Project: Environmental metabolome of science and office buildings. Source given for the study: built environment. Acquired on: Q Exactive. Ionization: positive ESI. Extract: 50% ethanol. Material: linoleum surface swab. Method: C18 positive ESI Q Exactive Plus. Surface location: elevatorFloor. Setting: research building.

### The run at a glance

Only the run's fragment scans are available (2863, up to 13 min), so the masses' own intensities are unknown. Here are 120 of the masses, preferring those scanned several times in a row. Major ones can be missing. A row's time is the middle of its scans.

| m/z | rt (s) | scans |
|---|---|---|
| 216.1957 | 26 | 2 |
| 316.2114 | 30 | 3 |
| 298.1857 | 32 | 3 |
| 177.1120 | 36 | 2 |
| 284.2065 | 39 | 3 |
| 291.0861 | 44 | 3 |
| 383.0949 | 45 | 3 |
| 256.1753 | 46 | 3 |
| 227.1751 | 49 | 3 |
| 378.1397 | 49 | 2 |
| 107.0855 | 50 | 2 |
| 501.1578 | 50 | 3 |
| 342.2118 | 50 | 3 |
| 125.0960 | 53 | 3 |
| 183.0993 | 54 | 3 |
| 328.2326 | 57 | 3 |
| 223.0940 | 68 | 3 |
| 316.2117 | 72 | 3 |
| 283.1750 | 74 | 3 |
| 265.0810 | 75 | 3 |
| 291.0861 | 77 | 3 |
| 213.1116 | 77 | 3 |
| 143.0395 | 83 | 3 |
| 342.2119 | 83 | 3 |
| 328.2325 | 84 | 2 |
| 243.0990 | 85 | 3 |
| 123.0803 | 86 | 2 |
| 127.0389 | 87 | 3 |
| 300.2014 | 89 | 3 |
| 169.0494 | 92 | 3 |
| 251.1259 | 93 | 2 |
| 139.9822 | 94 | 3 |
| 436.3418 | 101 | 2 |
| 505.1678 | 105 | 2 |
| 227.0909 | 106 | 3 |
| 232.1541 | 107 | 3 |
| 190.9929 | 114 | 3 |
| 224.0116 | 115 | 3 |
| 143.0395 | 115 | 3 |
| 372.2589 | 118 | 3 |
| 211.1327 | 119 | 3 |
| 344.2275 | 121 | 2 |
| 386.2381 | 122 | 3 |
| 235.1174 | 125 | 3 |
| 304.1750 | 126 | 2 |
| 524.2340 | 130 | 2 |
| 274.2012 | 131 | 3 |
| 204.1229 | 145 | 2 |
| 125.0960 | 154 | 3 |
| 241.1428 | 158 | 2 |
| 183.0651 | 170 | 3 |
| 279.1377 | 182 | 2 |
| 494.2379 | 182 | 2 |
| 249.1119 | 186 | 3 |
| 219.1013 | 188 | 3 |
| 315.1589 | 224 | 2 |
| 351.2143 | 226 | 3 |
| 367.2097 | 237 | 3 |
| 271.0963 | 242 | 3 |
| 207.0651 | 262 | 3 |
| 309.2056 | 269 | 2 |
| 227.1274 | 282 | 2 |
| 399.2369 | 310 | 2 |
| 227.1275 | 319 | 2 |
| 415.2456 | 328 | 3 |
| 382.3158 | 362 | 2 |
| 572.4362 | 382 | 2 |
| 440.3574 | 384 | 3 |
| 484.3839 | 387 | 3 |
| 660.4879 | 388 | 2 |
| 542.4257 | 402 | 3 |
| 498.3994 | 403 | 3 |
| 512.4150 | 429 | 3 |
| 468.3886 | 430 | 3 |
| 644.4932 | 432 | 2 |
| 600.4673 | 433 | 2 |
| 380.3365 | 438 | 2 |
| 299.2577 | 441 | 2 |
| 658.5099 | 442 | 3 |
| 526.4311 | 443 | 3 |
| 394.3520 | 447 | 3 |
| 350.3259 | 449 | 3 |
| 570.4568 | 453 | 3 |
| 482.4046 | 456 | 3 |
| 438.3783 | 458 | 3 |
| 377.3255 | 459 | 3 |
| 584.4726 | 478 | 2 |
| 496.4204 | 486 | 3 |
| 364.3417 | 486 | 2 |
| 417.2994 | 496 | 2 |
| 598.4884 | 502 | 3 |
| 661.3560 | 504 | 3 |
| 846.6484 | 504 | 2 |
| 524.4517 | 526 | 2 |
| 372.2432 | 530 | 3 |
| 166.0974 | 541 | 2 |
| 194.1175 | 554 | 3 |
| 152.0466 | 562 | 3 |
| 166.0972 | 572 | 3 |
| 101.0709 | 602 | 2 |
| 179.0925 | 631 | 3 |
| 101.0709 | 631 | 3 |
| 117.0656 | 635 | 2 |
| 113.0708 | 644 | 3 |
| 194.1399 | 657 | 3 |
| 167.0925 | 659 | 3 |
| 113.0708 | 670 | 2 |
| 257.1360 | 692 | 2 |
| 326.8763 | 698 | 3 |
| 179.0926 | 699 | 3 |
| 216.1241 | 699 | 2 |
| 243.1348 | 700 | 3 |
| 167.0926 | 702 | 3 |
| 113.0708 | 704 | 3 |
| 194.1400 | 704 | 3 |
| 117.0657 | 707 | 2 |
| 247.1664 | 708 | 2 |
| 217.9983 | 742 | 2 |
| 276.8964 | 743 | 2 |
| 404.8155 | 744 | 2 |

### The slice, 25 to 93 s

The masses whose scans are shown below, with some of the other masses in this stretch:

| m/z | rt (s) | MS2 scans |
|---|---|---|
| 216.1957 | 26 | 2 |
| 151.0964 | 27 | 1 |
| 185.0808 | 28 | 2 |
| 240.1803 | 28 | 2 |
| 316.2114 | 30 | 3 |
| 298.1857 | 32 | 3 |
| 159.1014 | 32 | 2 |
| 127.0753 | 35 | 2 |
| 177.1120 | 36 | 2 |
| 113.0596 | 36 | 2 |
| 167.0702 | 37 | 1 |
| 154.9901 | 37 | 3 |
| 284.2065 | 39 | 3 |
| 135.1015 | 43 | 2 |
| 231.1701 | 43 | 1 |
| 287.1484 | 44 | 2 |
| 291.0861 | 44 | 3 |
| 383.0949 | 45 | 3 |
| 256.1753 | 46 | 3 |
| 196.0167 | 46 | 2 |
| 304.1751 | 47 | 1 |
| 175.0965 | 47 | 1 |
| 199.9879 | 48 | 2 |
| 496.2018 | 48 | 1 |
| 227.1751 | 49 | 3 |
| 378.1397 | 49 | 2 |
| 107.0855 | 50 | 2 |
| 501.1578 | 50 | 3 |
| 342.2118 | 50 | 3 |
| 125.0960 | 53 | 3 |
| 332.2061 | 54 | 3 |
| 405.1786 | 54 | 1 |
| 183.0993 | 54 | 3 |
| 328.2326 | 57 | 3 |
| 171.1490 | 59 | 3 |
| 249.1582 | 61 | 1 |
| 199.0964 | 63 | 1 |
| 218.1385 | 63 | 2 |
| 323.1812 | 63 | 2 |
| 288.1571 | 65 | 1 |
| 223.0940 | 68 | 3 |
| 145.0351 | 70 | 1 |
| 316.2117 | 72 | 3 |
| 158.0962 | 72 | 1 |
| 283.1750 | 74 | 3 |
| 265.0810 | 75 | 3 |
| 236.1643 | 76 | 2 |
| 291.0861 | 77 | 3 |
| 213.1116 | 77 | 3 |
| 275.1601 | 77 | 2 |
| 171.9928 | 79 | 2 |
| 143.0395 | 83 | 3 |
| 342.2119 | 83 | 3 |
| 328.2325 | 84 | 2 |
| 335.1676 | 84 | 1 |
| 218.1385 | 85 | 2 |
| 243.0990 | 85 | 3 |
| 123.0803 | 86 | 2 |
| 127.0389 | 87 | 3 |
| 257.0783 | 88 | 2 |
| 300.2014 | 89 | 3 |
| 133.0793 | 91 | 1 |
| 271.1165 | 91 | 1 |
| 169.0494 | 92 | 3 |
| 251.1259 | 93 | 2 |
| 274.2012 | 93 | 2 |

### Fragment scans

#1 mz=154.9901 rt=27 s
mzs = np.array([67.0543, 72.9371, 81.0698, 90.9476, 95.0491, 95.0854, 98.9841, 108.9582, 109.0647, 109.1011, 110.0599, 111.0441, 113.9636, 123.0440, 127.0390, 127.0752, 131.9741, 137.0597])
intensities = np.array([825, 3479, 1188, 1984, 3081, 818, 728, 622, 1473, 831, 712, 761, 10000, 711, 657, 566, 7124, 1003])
Probably not a sample metabolite as such: iron adduct ion, FeC4H7N2O+. (p = 0.89)

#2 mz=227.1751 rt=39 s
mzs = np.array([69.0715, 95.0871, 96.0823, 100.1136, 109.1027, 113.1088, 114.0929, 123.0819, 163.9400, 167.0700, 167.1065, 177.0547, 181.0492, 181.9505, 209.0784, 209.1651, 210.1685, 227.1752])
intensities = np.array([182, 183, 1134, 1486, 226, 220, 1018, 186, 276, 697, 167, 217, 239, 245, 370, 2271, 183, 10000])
Ion formula C12H23N2O2+; adduct and structure open. A better scan would help confirm this.

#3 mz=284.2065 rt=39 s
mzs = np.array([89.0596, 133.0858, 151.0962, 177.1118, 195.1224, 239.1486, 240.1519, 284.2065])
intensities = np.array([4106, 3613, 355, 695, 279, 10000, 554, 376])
Tentatively 3,6,9,12,15-Pentaoxaheptadecan-1-ol, CCOCCOCCOCCOCCOCCO (C12H26O6, [M+NH4]+). (p = 0.55).
Annotated peaks:
89.0596 C4H9O2+
133.0858 C6H13O3+
239.1486 C10H23O6+ (loss of C2H7N)
284.2065 C12H30NO6+ (precursor)
Possible structures for C12H26O6 [M+NH4]+ (probability):
3,6,9,12,15-Pentaoxaheptadecan-1-ol, CCOCCOCCOCCOCCOCCO: 0.55
not listed: 0.45

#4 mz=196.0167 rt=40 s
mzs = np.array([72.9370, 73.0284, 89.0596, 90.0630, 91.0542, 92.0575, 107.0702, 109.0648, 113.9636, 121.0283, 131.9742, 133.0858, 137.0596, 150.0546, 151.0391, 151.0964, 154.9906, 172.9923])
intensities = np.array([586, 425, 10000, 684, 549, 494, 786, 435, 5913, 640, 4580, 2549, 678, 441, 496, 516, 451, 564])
Likely metal adduct ion. (p = 0.68)

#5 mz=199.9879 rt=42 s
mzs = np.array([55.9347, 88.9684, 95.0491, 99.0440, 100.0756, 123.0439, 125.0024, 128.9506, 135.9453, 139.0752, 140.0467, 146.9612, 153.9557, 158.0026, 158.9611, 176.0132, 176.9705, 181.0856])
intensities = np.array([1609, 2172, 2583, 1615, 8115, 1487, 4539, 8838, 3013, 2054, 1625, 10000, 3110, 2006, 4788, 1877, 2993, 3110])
Probably not a sample metabolite as such: iron adduct ion, FeC5H8N2O3+. (p = 0.94)

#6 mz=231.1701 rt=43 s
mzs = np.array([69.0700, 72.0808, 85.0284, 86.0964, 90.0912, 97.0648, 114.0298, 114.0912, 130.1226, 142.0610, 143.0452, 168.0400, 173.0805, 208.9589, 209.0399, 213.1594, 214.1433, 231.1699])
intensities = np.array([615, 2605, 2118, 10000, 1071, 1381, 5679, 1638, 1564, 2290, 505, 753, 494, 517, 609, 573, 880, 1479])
C11H23N2O3+; most likely C11H22N2O3 as [M+H]+. No structure assigned. (p = 0.83).
Annotated peaks:
69.0700 C5H9+
72.0808 C4H10N+
85.0284 C4H5O2+
86.0964 C5H12N+
90.0912 C4H12NO+
97.0648 C6H9O+
114.0912 C6H12NO+
130.1226 C7H16NO+
213.1594 C11H21N2O2+ (loss of H2O)
214.1433 C11H20NO3+ (loss of NH3)
231.1699 C11H23N2O3+ (precursor)

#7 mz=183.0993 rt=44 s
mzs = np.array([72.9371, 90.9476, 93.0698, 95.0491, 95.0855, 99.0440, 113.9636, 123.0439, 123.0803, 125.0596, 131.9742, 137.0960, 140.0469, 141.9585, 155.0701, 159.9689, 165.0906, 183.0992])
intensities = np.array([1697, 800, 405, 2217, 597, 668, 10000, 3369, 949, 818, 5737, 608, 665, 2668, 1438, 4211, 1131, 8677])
Tentative composition C6H11N6O+. A better scan would help confirm this. Much of the strong signal is not assigned to this ion.

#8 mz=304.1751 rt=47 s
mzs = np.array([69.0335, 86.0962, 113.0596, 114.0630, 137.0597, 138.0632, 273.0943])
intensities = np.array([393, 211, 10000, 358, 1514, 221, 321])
Likely C=C(C)C(=O)OCCOCCOCCOC(=O)C(=C)C (C14H22O6, [M+NH4]+). (p = 0.75). Class: Carboxylic acids and derivatives.
Annotated peaks:
113.0596 C6H9O2+
137.0597 C8H9O2+
Possible structures for C14H22O6 [M+NH4]+ (probability):
C=C(C)C(=O)OCCOCCOCCOC(=O)C(=C)C: 0.75
not listed: 0.25

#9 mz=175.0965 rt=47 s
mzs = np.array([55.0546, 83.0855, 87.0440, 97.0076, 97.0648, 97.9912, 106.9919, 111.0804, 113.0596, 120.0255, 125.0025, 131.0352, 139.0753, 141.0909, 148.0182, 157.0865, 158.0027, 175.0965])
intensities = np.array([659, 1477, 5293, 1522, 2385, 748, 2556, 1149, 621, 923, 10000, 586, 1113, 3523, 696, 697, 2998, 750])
C8H15O4+; most likely C8H14O4 as [M+H]+. No structure assigned. Much of the strong signal is not assigned to this ion.

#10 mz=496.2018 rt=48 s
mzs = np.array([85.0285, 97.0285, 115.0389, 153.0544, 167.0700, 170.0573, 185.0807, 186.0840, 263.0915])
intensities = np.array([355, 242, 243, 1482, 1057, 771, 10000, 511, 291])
Level 2: 2-[(3,4,5-trihydroxyoxan-2-yl)oxymethyl]-6-(3,4,5-trimethoxyphenoxy)oxane-3,4,5-triol | C20H30O13 | [M+NH4]+ | COc1cc(OC2OC(COC3OCC(O)C(O)C3O)C(O)C(O)C2O)cc(OC)c1OC Regioisomers cannot be ruled out by MS2.
Annotated peaks:
85.0285 C4H5O2+
97.0285 C5H5O2+
115.0389 C5H7O3+
153.0544 C8H9O3+
167.0700 C9H11O3+
185.0807 C9H13O4+
263.0915 C14H15O5+

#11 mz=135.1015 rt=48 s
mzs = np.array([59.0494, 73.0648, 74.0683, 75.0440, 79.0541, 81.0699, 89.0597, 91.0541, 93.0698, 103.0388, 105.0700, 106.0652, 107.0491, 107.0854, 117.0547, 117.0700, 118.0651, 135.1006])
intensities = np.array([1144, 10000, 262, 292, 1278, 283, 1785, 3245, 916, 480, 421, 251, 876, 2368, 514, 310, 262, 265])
C6H15O3+; most likely C6H14O3 as [M+H]+. No structure assigned. (p = 0.92). Class: Organooxygen compounds. A better scan would help confirm this.
Annotated peaks:
59.0494 C3H7O+ (loss of C3H8O2)
73.0648 C4H9O+ (loss of C2H6O2)
89.0597 C4H9O2+ (loss of C2H6O)
135.1006 C6H15O3+ (precursor)
Possible structures for C6H14O3 [M+H]+ (probability):
2-(2-Ethoxyethoxy)ethanol, CCOCCOCCO: 0.41
not listed: 0.59

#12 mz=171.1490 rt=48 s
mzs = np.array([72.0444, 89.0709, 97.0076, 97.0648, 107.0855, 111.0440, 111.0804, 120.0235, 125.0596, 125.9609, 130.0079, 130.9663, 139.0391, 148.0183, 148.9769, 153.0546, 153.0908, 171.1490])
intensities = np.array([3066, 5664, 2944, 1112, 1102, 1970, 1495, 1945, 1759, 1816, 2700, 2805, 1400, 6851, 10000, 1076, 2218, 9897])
Ion formula C9H19N2O+; adduct and structure open. A better scan would help confirm this. Much of the strong signal is not assigned to this ion.

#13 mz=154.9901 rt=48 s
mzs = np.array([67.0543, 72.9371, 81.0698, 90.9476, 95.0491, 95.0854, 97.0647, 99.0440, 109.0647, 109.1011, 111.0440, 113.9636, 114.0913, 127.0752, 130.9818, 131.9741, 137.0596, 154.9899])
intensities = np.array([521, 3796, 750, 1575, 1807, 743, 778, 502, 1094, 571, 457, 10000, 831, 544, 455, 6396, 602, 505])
Probably not a sample metabolite as such: iron adduct ion, FeC4H7N2O+. (p = 0.89)

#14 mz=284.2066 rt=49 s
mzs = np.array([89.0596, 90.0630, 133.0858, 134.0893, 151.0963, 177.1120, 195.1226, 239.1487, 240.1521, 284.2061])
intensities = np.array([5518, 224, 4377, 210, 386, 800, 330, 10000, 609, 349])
Tentatively 3,6,9,12,15-Pentaoxaheptadecan-1-ol, CCOCCOCCOCCOCCOCCO (C12H26O6, [M+NH4]+). (p = 0.55).
Annotated peaks:
89.0596 C4H9O2+
133.0858 C6H13O3+
239.1487 C10H23O6+ (loss of C2H7N)
284.2061 C12H30NO6+ (precursor)
Possible structures for C12H26O6 [M+NH4]+ (probability):
3,6,9,12,15-Pentaoxaheptadecan-1-ol, CCOCCOCCOCCOCCOCCO: 0.55
not listed: 0.45

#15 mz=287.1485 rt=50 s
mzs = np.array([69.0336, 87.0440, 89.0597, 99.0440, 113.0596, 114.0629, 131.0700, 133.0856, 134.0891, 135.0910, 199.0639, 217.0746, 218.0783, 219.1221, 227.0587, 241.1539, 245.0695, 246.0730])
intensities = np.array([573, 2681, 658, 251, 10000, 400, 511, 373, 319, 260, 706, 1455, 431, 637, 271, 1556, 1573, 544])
Appears at about the same time as scan 8, and together they fit one molecule, C14H22O6, as [M+NH4]+ there and [M+H]+ here. Tentatively C=C(C)C(=O)OCCOCCOCCOC(=O)C(=C)C (C14H22O6, [M+H]+). (p = 0.52).
Annotated peaks:
69.0336 C4H5O+
87.0440 C4H7O2+
89.0597 C4H9O2+
113.0596 C6H9O2+
131.0700 C6H11O3+
219.1221 C10H19O5+ (loss of C4H4O)
Possible structures for C14H22O6 [M+H]+ (probability):
C=C(C)C(=O)OCCOCCOCCOC(=O)C(=C)C: 0.52
CC=CC(=O)OCCOCCOCCOC(=O)C=CC: 0.03
not listed: 0.45

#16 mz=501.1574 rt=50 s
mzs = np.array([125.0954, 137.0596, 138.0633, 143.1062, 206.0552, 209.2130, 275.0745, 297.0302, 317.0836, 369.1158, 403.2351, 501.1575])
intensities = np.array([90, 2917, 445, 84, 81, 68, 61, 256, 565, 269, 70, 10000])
Comes out with scan 10, and the two masses fit one molecule, C20H30O13, as [M+NH4]+ there and [M+Na]+ here. Without that clue: Tentatively Kelampayoside A, COc1cc(OC2OC(COC3OCC(O)(CO)C3O)C(O)C(O)C2O)cc(OC)c1OC or a related isomer (C20H30O13, [M+Na]+). (p = 0.60).
Annotated peaks:
137.0596 C8H9O2+
317.0836 C11H18NaO9+
369.1158 C15H22NaO9+
501.1575 C20H30NaO13+ (precursor)
Possible structures for C20H30O13 [M+Na]+ (probability):
Kelampayoside A, COc1cc(OC2OC(COC3OCC(O)(CO)C3O)C(O)C(O)C2O)cc(OC)c1OC: 0.10
COc1cc(OC2OC(COC3OCC(O)C(O)C3O)C(O)C(O)C2O)cc(OC)c1OC: 0.05
not listed: 0.85

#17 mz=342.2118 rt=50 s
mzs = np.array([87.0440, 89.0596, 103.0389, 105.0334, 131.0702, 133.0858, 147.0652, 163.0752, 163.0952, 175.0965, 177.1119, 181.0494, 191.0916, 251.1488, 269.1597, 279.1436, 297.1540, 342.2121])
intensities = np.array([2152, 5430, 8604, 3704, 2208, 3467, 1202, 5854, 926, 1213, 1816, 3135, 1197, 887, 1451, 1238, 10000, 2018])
C14H32NO8+; most likely C14H28O8 as [M+NH4]+. No structure assigned. (p = 0.88).
Annotated peaks:
87.0440 C4H7O2+
89.0596 C4H9O2+
103.0389 C4H7O3+
105.0334 C7H5O+
131.0702 C6H11O3+
133.0858 C6H13O3+
147.0652 C6H11O4+
163.0752 C10H11O2+
175.0965 C8H15O4+
177.1119 C8H17O4+
181.0494 C9H9O4+
251.1488 C11H23O6+ (loss of C3H9NO2)
269.1597 C11H25O7+ (loss of C3H7NO)
279.1436 C12H23O7+
297.1540 C12H25O8+ (loss of C2H7N)
342.2121 C14H32NO8+ (precursor)
Possible structures for C14H28O8 [M+NH4]+ (probability):
CCOC(=O)COCCOCCOCCOCCOCCO: 0.12
not listed: 0.88

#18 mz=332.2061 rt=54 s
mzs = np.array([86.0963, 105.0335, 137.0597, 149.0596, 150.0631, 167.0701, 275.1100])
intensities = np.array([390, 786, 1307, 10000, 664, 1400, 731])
C16H30NO6+; most likely C16H26O6 as [M+NH4]+. No structure assigned. A better scan would help confirm this. (p = 0.72).
Annotated peaks:
105.0335 C7H5O+
137.0597 C8H9O2+
149.0596 C9H9O2+
167.0701 C9H11O3+

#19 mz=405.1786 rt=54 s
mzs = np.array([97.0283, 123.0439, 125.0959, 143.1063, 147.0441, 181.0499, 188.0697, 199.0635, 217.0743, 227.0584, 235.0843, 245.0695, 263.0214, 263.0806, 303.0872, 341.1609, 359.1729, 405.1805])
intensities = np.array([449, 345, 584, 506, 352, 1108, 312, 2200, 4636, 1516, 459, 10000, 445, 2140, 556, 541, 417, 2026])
Low-mass fragments fit 143.1063 C8H15O2+, 125.0959 C8H13O+.

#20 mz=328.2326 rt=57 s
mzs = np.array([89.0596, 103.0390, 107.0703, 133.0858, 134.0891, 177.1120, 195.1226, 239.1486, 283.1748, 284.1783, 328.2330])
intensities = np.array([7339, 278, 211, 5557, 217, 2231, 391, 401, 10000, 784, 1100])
Tentatively CCOCCOCCOCCOCCOCCOCCO (C14H30O7, [M+NH4]+). (p = 0.63).
Annotated peaks:
89.0596 C4H9O2+
133.0858 C6H13O3+
177.1120 C8H17O4+
239.1486 C10H23O6+ (loss of C4H11NO)
283.1748 C12H27O7+ (loss of C2H7N)
328.2330 C14H34NO7+ (precursor)
Possible structures for C14H30O7 [M+NH4]+ (probability):
CCOCCOCCOCCOCCOCCOCCO: 0.63
not listed: 0.37

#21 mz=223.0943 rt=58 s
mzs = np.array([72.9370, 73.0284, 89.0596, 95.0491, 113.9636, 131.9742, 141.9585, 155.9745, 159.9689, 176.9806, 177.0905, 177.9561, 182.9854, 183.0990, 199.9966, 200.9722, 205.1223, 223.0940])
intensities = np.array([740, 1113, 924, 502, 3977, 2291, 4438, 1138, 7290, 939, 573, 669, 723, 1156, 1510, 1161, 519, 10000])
Tentative composition C10H16NaO4+. This ion alone may not settle the call. Much of the strong signal is not assigned to this ion.

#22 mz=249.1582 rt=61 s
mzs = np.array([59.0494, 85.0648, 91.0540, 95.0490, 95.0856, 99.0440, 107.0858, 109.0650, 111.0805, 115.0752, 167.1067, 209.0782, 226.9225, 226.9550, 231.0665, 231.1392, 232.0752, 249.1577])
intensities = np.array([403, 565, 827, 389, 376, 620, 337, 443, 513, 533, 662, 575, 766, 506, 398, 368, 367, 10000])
Tentative composition C12H22N2NaO2+. This ion alone may not settle the call. (p = 0.50).
Annotated peaks:
59.0494 C3H7O+
85.0648 C5H9O+
91.0540 C7H7+
95.0490 C6H7O+
95.0856 C7H11+
99.0440 C5H7O2+
107.0858 C8H11+
109.0650 C7H9O+
111.0805 C7H11O+
115.0752 C6H11O2+
167.1067 C10H15O2+ (loss of C2H7N2Na)
249.1577 C12H22N2NaO2+ (precursor)

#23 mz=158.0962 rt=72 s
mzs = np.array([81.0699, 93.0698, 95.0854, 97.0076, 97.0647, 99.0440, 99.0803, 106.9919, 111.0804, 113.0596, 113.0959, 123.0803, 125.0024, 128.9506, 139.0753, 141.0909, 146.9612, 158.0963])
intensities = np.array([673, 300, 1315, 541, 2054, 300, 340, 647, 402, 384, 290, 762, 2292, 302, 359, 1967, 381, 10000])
Unknown.

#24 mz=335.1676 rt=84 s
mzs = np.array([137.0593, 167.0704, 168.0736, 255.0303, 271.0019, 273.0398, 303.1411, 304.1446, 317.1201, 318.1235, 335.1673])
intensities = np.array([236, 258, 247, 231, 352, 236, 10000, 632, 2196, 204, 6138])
Ranked ion formulas (unconfirmed): C19H27O3S+, score 0.22. Mass differences fit CH4O to 303.1411.

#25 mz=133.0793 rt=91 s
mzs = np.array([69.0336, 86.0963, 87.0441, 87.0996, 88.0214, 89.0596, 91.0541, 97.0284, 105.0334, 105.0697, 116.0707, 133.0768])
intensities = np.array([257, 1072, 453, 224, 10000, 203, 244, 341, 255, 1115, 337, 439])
Tentative composition C5H13N2S+. The call may need more than this one scan. (p = 0.84).
Annotated peaks:
86.0963 C5H12N+ (loss of HNS)
88.0214 C3H6NS+ (loss of C2H7N)
Possible structures for C5H12N2S [M+H]+ (probability):
Tetramethylthiourea, CN(C)C(=S)N(C)C: 0.52
not listed: 0.48

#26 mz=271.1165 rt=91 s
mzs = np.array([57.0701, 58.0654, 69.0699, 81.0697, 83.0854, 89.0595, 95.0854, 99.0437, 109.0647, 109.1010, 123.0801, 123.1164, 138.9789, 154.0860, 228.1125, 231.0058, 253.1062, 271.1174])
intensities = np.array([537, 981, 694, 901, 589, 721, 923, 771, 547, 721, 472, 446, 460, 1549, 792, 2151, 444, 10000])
Mass differences fit H2O to 253.1062, C6H10O5 to 109.0647, C6H8O6 to 95.0854. Low-mass fragments fit 154.0860 C8H12NO2+, 123.1164 C9H15+, 123.0801 C8H11O+, 109.1010 C8H13+, 109.0647 C7H9O+, 99.0437 C5H7O2+, 95.0854 C7H11+, 89.0595 C4H9O2+, 83.0854 C6H11+, 81.0697 C6H9+, 69.0699 C5H9+, 58.0654 C3H8N+, 57.0701 C4H9+. Often a marker: 89.0595 (polyethylene glycol unit); isomers are possible.

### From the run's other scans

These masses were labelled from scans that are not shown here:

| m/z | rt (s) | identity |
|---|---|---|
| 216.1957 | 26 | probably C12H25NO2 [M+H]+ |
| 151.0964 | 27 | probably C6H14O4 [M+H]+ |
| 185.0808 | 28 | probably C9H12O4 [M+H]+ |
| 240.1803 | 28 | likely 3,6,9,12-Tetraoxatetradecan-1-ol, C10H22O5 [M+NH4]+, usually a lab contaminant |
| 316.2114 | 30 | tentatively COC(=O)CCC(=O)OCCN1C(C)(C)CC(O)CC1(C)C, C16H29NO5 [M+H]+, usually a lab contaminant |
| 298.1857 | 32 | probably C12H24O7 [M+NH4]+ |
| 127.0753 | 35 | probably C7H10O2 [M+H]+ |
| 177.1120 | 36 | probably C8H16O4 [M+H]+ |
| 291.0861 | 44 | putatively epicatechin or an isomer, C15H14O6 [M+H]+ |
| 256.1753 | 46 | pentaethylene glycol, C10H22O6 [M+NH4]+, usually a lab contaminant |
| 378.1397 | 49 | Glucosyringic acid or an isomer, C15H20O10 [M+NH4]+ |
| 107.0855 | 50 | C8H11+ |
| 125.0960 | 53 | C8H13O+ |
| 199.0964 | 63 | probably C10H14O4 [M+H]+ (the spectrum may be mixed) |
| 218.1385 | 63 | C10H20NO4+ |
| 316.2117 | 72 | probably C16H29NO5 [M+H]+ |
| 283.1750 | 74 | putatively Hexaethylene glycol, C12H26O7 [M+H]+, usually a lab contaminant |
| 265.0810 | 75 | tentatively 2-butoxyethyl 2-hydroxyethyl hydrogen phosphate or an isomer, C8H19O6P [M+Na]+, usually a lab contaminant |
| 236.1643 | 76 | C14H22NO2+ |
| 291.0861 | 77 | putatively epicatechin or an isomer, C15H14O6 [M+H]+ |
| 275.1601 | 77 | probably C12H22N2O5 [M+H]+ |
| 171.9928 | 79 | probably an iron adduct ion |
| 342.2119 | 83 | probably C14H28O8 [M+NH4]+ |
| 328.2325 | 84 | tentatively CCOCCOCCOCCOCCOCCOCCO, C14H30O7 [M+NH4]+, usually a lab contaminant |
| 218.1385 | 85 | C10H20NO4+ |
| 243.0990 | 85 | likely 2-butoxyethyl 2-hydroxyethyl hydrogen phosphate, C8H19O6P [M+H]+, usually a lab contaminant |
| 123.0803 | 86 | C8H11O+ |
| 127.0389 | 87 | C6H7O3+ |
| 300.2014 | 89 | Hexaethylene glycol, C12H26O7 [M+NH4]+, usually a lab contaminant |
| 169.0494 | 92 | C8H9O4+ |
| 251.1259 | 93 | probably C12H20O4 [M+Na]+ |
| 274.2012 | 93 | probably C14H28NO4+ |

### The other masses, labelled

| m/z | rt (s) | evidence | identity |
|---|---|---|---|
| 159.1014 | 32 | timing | probably [M+H-H2O]+ of the molecule that gives 177.1120 (C8H16O4) |
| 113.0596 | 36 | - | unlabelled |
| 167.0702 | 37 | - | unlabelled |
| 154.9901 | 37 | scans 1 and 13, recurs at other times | probably an iron adduct ion (perhaps background, or a peak's tail) |
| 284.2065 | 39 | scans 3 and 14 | tentatively 3,6,9,12,15-Pentaoxaheptadecan-1-ol, C12H26O6 [M+NH4]+, usually a lab contaminant |
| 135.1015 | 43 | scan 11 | probably C6H14O3 [M+H]+ |
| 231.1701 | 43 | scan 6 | probably C11H22N2O3 [M+H]+ |
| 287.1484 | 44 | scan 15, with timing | probably [M+H]+ of the molecule that gives 304.1751 (likely C=C(C)C(=O)OCCOCCOCCOC(=O)C(=C)C), usually a lab contaminant |
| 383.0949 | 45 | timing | probably [M+Na]+ of the molecule that gives 378.1397 (Glucosyringic acid or an isomer) |
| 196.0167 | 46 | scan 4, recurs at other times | probably a metal adduct ion (perhaps background, or a peak's tail) |
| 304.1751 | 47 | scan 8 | likely C=C(C)C(=O)OCCOCCOCCOC(=O)C(=C)C, C14H22O6 [M+NH4]+, usually a lab contaminant |
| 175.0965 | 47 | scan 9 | probably C8H14O4 [M+H]+ (the spectrum may be mixed) |
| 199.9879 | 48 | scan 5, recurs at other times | probably an iron adduct ion (perhaps background, or a peak's tail) |
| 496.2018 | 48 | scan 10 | putatively 2-[(3,4,5-trihydroxyoxan-2-yl)oxymethyl]-6-(3,4,5-trimethoxyphenoxy)oxane-3,4,5-triol or an isomer, C20H30O13 [M+NH4]+ |
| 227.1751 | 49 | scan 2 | probably C12H23N2O2+ |
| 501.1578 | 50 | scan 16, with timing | tentatively Kelampayoside A or an isomer, C20H30O13 [M+Na]+, though it may just be [M+Na]+ of the molecule that gives 496.2018 (C20H30O13) |
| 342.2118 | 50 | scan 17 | probably C14H28O8 [M+NH4]+ |
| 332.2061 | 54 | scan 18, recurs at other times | probably C16H26O6 [M+NH4]+ (perhaps background, or a peak's tail) |
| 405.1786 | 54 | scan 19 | unlabelled |
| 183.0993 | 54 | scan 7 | tentatively C6H11N6O+ (the spectrum may be mixed) |
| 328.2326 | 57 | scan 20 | tentatively CCOCCOCCOCCOCCOCCOCCO, C14H30O7 [M+NH4]+, usually a lab contaminant |
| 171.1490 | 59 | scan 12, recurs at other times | probably C9H19N2O+ (the spectrum may be mixed) (perhaps background, or a peak's tail) |
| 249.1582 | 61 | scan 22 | tentatively C12H22N2NaO2+ |
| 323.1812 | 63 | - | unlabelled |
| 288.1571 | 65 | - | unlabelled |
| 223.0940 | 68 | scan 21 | tentatively C10H16NaO4+ (the spectrum may be mixed) |
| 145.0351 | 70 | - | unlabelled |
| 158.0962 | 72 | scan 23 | unlabelled |
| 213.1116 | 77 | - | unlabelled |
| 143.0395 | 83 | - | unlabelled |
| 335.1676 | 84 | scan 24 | unlabelled |
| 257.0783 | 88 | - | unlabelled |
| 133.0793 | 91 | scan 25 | tentatively C5H13N2S+ |
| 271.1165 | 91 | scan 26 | unlabelled |

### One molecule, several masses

- At 36 s, 2 masses probably come from one molecule, C8H16O4: 177.1120 [M+H]+ and 159.1014 [M+H-H2O]+.
- At 47 s, 2 masses probably come from one molecule, likely C=C(C)C(=O)OCCOCCOCCOC(=O)C(=C)C (C14H22O6), usually a lab contaminant: 304.1751 [M+NH4]+ and 287.1484 [M+H]+.
- At 49 s, 2 masses probably come from one molecule, Glucosyringic acid or an isomer (C15H20O10): 378.1397 [M+NH4]+ and 383.0949 [M+Na]+.